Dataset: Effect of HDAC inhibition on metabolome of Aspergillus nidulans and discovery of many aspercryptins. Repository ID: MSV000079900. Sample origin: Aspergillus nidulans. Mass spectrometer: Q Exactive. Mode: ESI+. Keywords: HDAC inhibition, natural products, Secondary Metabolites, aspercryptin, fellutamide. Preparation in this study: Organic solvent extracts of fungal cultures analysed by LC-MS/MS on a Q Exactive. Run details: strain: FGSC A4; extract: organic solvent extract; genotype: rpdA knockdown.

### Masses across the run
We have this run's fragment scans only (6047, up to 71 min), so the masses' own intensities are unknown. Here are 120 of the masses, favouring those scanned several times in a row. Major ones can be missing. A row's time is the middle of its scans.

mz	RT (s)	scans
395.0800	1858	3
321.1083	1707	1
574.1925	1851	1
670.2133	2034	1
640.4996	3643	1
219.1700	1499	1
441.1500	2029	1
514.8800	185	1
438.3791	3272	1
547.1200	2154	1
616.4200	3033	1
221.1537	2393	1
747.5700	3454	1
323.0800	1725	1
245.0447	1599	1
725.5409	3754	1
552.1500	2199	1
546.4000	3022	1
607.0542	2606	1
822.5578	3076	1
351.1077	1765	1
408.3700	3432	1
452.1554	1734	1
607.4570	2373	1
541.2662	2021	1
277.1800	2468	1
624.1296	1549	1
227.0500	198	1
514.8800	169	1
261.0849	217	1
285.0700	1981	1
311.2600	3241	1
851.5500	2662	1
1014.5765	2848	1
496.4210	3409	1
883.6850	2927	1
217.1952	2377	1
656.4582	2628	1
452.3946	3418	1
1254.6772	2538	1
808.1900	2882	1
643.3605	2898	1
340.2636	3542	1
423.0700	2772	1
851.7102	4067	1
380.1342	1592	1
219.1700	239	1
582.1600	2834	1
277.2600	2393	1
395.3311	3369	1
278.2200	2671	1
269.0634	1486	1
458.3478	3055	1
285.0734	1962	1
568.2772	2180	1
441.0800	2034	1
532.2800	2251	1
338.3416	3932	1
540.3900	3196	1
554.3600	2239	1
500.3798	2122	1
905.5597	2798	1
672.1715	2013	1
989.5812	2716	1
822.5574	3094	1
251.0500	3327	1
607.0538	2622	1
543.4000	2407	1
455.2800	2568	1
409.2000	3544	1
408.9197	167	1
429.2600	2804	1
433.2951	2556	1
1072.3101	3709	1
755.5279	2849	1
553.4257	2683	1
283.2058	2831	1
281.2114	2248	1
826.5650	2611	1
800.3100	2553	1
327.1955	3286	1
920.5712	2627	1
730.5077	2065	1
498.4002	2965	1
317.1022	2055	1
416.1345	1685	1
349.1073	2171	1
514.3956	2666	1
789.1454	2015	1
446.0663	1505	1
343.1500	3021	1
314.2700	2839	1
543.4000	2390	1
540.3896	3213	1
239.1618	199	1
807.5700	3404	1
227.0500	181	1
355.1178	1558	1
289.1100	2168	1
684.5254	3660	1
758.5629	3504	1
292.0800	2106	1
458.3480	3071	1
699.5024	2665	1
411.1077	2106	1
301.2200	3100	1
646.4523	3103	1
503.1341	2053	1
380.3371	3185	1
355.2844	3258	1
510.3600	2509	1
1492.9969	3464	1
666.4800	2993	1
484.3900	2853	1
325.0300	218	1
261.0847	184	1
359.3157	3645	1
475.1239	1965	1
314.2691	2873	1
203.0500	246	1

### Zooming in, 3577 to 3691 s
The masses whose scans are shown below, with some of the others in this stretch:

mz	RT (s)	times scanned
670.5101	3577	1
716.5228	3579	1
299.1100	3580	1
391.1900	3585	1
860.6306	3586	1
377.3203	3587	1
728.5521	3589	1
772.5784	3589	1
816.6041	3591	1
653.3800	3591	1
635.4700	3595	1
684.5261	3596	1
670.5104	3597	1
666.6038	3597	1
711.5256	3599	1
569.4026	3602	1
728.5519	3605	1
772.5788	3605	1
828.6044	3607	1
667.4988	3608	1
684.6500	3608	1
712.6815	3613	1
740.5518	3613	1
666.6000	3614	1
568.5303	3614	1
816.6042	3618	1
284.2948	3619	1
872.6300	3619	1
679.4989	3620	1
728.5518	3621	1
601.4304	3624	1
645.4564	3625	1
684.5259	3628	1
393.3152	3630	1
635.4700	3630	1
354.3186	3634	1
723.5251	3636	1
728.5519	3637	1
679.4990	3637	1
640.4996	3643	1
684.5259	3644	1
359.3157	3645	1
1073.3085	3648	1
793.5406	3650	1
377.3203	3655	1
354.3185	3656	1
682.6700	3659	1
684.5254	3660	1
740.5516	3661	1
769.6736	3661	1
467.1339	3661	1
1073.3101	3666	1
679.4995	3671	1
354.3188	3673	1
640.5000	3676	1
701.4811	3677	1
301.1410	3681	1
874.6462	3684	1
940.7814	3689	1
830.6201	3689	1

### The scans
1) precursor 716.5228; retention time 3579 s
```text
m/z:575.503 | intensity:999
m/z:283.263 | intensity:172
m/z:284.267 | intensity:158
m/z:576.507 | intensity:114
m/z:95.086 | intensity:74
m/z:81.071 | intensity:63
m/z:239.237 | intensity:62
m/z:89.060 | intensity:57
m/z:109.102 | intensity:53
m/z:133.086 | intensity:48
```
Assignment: Fragments: 575.503 C37H67O4+, 283.263 C18H35O2+, 95.086 C7H11+, 81.071 C6H9+. phosphatidylethanolamine; PE 34:2; C39H74NO8P; [M+H]+.

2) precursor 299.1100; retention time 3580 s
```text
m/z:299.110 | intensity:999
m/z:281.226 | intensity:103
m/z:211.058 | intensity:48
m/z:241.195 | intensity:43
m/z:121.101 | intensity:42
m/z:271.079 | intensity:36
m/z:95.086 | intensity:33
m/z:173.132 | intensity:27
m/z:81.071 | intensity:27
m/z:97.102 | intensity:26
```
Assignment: Losses from the precursor: C2H4 to 271.079. Assigned product ions: 211.058 C8H12NaO5+, 121.101 C9H13+, 95.086 C7H11+, 81.071 C6H9+. Ion formula C12H20NaO7+; adduct and structure open. (p = 0.93)

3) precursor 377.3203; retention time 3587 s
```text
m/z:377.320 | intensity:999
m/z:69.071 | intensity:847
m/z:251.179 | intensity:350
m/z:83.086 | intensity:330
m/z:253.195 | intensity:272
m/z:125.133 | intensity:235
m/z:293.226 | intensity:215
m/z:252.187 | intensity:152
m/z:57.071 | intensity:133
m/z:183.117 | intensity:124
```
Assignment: Assigned ions: 253.195 C19H25+, 251.179 C19H23+, 83.086 C6H11+, 69.071 C5H9+. Ion formula C28H41+; adduct and structure open. (p = 1.00) Class: Steroids and steroid derivatives.

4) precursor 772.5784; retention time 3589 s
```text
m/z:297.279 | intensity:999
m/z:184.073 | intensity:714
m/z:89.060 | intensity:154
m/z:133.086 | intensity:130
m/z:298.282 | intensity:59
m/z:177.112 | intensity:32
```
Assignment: By mass alone: 133.086 C6H13O3+, 89.060 C4H9O2+.

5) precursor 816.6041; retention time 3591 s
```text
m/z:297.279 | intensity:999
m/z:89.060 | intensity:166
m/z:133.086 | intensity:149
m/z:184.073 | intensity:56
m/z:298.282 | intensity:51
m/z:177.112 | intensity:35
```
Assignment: Ion C41H86NO14+, likely [M+NH4]+ of C41H82O14; structure open. (p = 0.91).
Ranked candidates for C41H82O14 [M+NH4]+:
  CCCCCCCCCCCCCCCCC(=O)OCCOCCOCCOCCOCCOCCOCCOCCOCCOCCOCCOCCO (in silico), p=19%
  none of these, p=81%

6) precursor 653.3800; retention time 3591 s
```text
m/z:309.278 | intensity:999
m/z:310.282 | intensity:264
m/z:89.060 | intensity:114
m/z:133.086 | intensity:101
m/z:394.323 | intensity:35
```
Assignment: By mass alone: 133.086 C6H13O3+, 89.060 C4H9O2+.

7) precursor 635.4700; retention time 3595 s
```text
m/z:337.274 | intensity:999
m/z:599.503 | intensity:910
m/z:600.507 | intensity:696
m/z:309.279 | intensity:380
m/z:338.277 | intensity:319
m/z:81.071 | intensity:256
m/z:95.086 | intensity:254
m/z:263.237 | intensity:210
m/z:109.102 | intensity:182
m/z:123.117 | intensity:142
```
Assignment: By mass alone: 123.117 C9H15+, 109.102 C8H13+, 95.086 C7H11+, 81.071 C6H9+.

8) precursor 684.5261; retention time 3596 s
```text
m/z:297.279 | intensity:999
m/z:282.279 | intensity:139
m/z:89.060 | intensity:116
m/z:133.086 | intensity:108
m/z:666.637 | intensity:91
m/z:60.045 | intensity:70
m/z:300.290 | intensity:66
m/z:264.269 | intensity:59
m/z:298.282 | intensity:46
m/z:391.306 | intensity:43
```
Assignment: Assigned product ions: 282.279 C18H36NO+, 133.086 C6H13O3+, 89.060 C4H9O2+. Ion C35H74NO11+, likely [M+NH4]+ of C35H70O11; structure open.

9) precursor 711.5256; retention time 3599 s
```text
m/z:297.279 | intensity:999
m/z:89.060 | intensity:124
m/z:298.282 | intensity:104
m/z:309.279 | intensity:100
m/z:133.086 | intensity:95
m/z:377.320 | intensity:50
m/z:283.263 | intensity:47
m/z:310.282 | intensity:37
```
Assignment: Ion formula probably C37H75O12+. This ion alone may not settle the call.

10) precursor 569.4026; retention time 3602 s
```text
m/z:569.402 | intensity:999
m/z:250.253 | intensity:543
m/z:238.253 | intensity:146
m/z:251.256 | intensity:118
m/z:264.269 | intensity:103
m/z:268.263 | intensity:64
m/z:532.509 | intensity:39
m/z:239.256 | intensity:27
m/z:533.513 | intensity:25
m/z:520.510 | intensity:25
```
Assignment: Ion formula probably C30H58NaO8+. This ion alone may not settle the call.

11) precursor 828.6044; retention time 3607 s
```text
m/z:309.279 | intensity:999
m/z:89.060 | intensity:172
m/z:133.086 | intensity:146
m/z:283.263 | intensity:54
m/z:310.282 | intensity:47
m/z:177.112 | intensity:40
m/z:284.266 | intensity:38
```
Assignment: Assigned product ions: 133.086 C6H13O3+, 89.060 C4H9O2+. Ion formula C42H86NO14+; adduct and structure open.

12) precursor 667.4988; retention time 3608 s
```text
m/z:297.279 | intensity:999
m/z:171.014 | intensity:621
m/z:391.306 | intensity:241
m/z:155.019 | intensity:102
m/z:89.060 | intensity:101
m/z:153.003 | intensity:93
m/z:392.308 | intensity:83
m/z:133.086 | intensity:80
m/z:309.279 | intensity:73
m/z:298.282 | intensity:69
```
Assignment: Ion formula probably C35H71O11+. This ion alone may not settle the call. (p = 0.85)

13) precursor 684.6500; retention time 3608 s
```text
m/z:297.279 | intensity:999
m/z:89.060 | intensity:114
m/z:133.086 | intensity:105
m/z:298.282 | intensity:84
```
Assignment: Ion formula probably C42H86NO5+.

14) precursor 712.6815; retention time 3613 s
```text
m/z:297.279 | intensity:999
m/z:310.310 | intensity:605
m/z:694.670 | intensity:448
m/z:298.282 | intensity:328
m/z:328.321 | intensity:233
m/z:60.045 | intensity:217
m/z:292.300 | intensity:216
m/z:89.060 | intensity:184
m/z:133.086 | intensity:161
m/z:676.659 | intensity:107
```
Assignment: Ion formula C44H90NO5+; adduct and structure open.

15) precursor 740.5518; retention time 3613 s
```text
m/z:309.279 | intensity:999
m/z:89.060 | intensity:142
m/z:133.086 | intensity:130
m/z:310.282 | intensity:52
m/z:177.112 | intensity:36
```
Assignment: Assigned product ions: 133.086 C6H13O3+, 89.060 C4H9O2+. Ion C38H78NO12+, likely [M+NH4]+ of C38H74O12; structure open.

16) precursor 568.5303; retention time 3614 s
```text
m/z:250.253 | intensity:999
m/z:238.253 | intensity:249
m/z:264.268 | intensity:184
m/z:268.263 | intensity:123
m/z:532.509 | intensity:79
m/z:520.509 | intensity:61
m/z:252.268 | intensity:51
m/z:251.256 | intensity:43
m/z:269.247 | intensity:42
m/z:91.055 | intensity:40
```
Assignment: Peaks explained: 520.509 C34H66NO2+, 269.247 C17H33O2+, 252.268 C17H34N+, 238.253 C16H32N+, 91.055 C7H7+. Ion formula C35H70NO4+; adduct and structure open.

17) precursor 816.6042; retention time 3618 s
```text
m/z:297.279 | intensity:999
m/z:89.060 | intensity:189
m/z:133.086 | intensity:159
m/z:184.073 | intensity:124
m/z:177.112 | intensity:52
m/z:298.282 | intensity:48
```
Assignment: Assigned product ions: 297.279 C19H37O2+, 177.112 C8H17O4+, 133.086 C6H13O3+, 89.060 C4H9O2+. Ion C41H86NO14+, likely [M+NH4]+ of C41H82O14; structure open. (p = 0.90).
Ranked candidates for C41H82O14 [M+NH4]+:
  CCCCCCCCCCCCCCCCC(=O)OCCOCCOCCOCCOCCOCCOCCOCCOCCOCCOCCOCCO (in silico), p=19%
  none of these, p=81%

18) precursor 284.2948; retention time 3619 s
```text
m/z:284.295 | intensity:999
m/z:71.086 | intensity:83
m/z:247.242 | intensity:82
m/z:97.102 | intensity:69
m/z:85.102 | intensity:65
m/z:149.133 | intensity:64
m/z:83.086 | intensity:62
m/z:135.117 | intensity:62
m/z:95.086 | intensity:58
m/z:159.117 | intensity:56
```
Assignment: Ion C18H38NO+, likely [M+H]+ of C18H37NO; structure open. (p = 0.90)

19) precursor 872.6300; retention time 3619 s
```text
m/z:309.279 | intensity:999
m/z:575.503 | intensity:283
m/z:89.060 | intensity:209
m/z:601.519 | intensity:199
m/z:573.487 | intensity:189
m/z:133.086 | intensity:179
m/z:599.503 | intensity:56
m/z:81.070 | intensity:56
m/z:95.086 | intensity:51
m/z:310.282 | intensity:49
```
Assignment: By mass alone: 133.086 C6H13O3+, 95.086 C7H11+, 89.060 C4H9O2+, 81.070 C6H9+.

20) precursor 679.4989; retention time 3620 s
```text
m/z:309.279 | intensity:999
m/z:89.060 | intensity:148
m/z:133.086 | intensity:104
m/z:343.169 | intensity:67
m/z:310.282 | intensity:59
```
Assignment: Ion formula probably C36H71O11+. This ion alone may not settle the call.

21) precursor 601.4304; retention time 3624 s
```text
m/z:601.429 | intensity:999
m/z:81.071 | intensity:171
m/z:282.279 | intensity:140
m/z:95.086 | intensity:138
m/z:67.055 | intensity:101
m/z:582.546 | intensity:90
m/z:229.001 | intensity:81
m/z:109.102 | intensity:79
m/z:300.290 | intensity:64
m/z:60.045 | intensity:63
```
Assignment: By mass alone: 109.102 C8H13+, 95.086 C7H11+, 81.071 C6H9+, 67.055 C5H7+.

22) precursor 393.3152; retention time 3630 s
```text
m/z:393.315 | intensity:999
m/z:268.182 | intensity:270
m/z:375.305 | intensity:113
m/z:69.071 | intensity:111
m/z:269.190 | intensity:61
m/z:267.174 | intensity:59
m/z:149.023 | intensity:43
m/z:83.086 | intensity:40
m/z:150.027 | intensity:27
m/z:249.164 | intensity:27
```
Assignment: Losses from the precursor: H2O to 375.305. Ion formula probably C28H41O+. This scan alone may not settle the call.

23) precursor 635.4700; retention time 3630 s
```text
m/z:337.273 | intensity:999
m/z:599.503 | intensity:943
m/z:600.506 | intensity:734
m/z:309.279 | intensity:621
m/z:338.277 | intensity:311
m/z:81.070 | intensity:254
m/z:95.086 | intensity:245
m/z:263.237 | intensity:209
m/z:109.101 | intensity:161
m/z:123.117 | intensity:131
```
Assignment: By mass alone: 123.117 C9H15+, 109.101 C8H13+, 95.086 C7H11+, 81.070 C6H9+.

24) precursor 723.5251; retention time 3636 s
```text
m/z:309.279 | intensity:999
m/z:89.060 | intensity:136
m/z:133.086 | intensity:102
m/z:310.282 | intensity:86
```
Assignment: Fragments: 133.086 C6H13O3+, 89.060 C4H9O2+. Ion formula C38H75O12+; adduct and structure open.

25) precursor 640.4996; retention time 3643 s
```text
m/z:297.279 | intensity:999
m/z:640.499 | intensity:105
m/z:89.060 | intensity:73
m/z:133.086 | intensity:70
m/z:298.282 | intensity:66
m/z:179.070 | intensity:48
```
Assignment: Fragments: 297.279 C19H37O2+, 133.086 C6H13O3+, 89.060 C4H9O2+. Ion C33H70NO10+, likely [M+NH4]+ of C33H66O10; structure open. (p = 0.89). Class: Fatty Acyls.
Ranked candidates for C33H66O10 [M+NH4]+:
  CCCCCCCCCCCCCCCCC(=O)OCCOCCOCCOCCOCCOCCOCCOCCO (in silico), p=20%
  none of these, p=80%

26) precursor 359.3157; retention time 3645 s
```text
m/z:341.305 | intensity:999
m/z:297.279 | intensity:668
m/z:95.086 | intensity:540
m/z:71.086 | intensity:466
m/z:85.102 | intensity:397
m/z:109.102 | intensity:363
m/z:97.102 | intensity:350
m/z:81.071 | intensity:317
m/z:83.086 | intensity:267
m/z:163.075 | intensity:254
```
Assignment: Assigned ions: 341.305 C21H41O3+, 109.102 C8H13+, 97.102 C7H13+, 95.086 C7H11+, 85.102 C6H13+, 71.086 C5H11+. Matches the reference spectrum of MG 18:0: C21H42O4, ion [M+H]+. Belongs to monoacylglycerol.

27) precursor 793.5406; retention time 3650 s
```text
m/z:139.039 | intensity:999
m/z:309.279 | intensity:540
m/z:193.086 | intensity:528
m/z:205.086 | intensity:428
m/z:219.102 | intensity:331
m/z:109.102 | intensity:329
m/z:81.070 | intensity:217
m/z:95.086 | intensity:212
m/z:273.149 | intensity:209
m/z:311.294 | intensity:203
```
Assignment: By mass alone: 139.039 C7H7O3+, 109.102 C8H13+, 95.086 C7H11+, 81.070 C6H9+.

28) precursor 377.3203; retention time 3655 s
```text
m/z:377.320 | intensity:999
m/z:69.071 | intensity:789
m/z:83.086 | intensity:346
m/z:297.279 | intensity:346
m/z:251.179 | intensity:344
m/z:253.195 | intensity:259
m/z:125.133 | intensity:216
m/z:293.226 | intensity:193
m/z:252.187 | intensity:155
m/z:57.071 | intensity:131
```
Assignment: Assigned ions: 251.179 C19H23+, 83.086 C6H11+, 69.071 C5H9+. Ion C28H41+, likely [M+H-2H2O]+ of C28H44O2; structure open. (p = 0.81). Class: Steroids and steroid derivatives.
Ranked candidates for C28H44O2 [M+H-2H2O]+:
  5,6-Epoxyergosterol, CC(C)C(C)C=CC(C)C1CCC2C3=CC4OC45CC(O)CCC5(C)C3CCC21C, p=15%
  CC(C)C(C)C=CC(C)C1CCC2C3=CCC4(O)CC(O)CCC4(C)C3=CCC21C (in silico), p=4%
  CC(C)C(C)C=CC(C)C1CCC2C3=CC(O)C4=CC(O)CCC4(C)C3CCC21C (in silico), p=4%
  none of these, p=77%

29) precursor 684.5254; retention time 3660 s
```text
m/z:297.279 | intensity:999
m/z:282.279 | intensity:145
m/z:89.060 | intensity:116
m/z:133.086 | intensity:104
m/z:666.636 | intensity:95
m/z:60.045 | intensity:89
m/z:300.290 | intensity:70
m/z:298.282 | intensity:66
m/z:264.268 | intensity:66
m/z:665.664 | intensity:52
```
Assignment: Peaks explained: 264.268 C18H34N+, 133.086 C6H13O3+, 89.060 C4H9O2+. Ion C35H74NO11+, likely [M+NH4]+ of C35H70O11; structure open.

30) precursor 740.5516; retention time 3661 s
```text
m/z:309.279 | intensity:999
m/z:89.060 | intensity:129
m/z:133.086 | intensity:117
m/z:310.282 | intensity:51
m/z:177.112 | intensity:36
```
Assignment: Fragment formulas: 309.279 C20H37O2+, 133.086 C6H13O3+, 89.060 C4H9O2+. Ion C38H78NO12+, likely [M+NH4]+ of C38H74O12; structure open. (p = 0.99). Class: Fatty Acyls.
Ranked candidates for C38H74O12 [M+NH4]+:
  CCCCCCCCC=CCCCCCCCC(=O)OCCOCCOCCOCCOCCOCCOCCOCCOCCOCCO (in silico), p=22%
  none of these, p=78%

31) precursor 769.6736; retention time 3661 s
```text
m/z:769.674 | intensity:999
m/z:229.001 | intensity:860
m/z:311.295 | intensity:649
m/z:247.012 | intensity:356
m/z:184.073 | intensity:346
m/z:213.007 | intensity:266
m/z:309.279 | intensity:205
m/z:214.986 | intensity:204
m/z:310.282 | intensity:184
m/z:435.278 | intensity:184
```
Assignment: Not annotated.

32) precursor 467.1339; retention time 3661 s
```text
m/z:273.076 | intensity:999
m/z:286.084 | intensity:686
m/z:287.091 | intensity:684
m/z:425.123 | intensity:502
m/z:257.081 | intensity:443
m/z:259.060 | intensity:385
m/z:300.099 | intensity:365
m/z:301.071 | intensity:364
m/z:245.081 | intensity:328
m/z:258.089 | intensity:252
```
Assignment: Fragments: 425.123 C23H21O8+, 301.071 C16H13O6+, 259.060 C14H11O5+, 245.081 C14H13O4+. Ion formula C25H23O9+; adduct and structure open. (p = 0.96)

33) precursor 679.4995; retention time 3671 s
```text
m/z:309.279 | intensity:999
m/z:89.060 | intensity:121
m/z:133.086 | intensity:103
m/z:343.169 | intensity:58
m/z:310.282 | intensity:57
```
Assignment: By mass alone: 133.086 C6H13O3+, 89.060 C4H9O2+.

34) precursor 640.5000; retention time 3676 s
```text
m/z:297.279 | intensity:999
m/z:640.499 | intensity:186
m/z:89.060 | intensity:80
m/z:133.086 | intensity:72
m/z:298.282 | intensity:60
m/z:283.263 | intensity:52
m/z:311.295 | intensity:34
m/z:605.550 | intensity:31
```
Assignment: Peaks explained: 297.279 C19H37O2+, 133.086 C6H13O3+, 89.060 C4H9O2+. Ion C33H70NO10+, likely [M+NH4]+ of C33H66O10; structure open. (p = 0.89).
Ranked candidates for C33H66O10 [M+NH4]+:
  CCCCCCCCCCCCCCCCC(=O)OCCOCCOCCOCCOCCOCCOCCOCCO (in silico), p=20%
  none of these, p=80%

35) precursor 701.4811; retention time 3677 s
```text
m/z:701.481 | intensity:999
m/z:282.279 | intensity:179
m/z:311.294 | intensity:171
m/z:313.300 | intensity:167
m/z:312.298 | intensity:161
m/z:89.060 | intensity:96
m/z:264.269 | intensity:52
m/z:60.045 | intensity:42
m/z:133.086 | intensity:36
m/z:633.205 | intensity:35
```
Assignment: Ion formula probably C36H70NaO11+. This ion alone may not settle the call.

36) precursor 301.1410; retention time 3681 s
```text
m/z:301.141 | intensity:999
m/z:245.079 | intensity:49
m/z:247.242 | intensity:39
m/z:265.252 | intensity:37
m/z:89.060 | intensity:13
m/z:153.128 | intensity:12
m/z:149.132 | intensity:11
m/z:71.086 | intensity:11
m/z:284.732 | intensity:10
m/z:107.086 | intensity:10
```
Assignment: Fragments: 245.079 C12H14NaO4+, 153.128 C10H17O+, 149.132 C11H17+. Ion formula C16H22NaO4+; adduct and structure open. (p = 0.94).
Ranked candidates for C16H22O4 [M+Na]+:
  Dibutyl phthalate, CCCCOC(=O)c1ccccc1C(=O)OCCCC, p=43%
  none of these, p=57%

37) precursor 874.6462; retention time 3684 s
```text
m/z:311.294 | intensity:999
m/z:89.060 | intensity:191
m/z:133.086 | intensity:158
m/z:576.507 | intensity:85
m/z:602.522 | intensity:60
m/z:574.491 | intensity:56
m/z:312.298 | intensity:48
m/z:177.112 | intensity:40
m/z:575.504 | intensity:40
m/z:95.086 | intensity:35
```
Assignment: Assigned product ions: 311.294 C20H39O2+, 133.086 C6H13O3+, 89.060 C4H9O2+. Ion C44H92NO15+, likely [M+NH4]+ of C44H88O15; structure open. (p = 0.86).
Ranked candidates for C44H88O15 [M+NH4]+:
  CCCCCCCCCCCCCCCCCC(=O)OCCOCCOCCOCCOCCOCCOCCOCCOCCOCCOCCOCCOCCO (in silico), p=22%
  none of these, p=78%

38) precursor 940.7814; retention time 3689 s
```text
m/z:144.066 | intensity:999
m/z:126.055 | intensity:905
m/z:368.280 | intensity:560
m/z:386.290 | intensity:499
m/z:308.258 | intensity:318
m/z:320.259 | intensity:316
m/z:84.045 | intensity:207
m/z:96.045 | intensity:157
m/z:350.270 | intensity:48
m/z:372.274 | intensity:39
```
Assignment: By mass alone: 144.066 C6H10NO3+, 126.055 C6H8NO2+, 96.045 C5H6NO+, 84.045 C4H6NO+.

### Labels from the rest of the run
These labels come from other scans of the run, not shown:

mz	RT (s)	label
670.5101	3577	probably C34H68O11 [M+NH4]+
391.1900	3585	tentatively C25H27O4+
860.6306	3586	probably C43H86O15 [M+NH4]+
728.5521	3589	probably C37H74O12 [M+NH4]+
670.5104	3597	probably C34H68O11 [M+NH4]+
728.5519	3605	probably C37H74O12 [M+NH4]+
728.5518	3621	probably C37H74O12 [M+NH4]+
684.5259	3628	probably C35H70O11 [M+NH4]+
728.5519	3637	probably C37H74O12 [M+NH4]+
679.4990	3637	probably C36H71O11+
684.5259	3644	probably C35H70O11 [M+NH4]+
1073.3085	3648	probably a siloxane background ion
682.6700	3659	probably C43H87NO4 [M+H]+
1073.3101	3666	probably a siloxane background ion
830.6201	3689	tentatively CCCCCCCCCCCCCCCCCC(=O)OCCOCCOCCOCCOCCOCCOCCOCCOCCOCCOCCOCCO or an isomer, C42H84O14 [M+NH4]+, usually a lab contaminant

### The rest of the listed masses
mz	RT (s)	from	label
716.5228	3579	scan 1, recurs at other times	PE 34:2, C39H74NO8P [M+H]+ (perhaps background, or a peak's tail)
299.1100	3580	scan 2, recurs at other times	C12H20NaO7+ (perhaps background, or a peak's tail)
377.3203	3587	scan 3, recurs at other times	C28H41+ (perhaps background, or a peak's tail)
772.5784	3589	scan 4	unlabelled
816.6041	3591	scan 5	probably C41H82O14 [M+NH4]+
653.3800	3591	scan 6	unlabelled
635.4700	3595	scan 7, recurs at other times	unlabelled (perhaps background, or a peak's tail)
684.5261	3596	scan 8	probably C35H70O11 [M+NH4]+
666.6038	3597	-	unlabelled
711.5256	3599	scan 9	tentatively C37H75O12+
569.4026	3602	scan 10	tentatively C30H58NaO8+
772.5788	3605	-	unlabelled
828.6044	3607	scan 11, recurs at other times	probably C42H86NO14+ (perhaps background, or a peak's tail)
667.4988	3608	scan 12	tentatively C35H71O11+
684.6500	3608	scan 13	tentatively C42H86NO5+
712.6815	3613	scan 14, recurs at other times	probably C44H90NO5+ (perhaps background, or a peak's tail)
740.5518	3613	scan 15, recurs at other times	probably C38H74O12 [M+NH4]+ (perhaps background, or a peak's tail)
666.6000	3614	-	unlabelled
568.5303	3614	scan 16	probably C35H70NO4+
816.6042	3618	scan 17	probably C41H82O14 [M+NH4]+
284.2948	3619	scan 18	probably C18H37NO [M+H]+
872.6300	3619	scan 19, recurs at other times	unlabelled (perhaps background, or a peak's tail)
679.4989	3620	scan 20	tentatively C36H71O11+
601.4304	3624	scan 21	unlabelled
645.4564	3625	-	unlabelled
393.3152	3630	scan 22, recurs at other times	tentatively C28H41O+ (perhaps background, or a peak's tail)
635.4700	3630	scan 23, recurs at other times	unlabelled (perhaps background, or a peak's tail)
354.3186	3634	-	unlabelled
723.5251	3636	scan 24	probably C38H75O12+
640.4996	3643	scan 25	probably C33H66O10 [M+NH4]+
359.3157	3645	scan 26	putatively MG 18:0, C21H42O4 [M+H]+
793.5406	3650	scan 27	unlabelled
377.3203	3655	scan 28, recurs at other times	probably C28H44O2 [M+H-2H2O]+ (perhaps background, or a peak's tail)
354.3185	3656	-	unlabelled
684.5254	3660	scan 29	probably C35H70O11 [M+NH4]+
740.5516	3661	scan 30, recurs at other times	probably C38H74O12 [M+NH4]+ (perhaps background, or a peak's tail)
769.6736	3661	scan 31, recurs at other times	unlabelled (perhaps background, or a peak's tail)
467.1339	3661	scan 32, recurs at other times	C25H23O9+ (perhaps background, or a peak's tail)
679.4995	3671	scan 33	unlabelled
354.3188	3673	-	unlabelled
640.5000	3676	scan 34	probably C33H66O10 [M+NH4]+
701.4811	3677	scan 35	tentatively C36H70NaO11+
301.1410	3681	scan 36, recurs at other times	C16H22NaO4+ (perhaps background, or a peak's tail)
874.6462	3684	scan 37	probably C44H88O15 [M+NH4]+
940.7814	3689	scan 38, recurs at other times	unlabelled (perhaps background, or a peak's tail)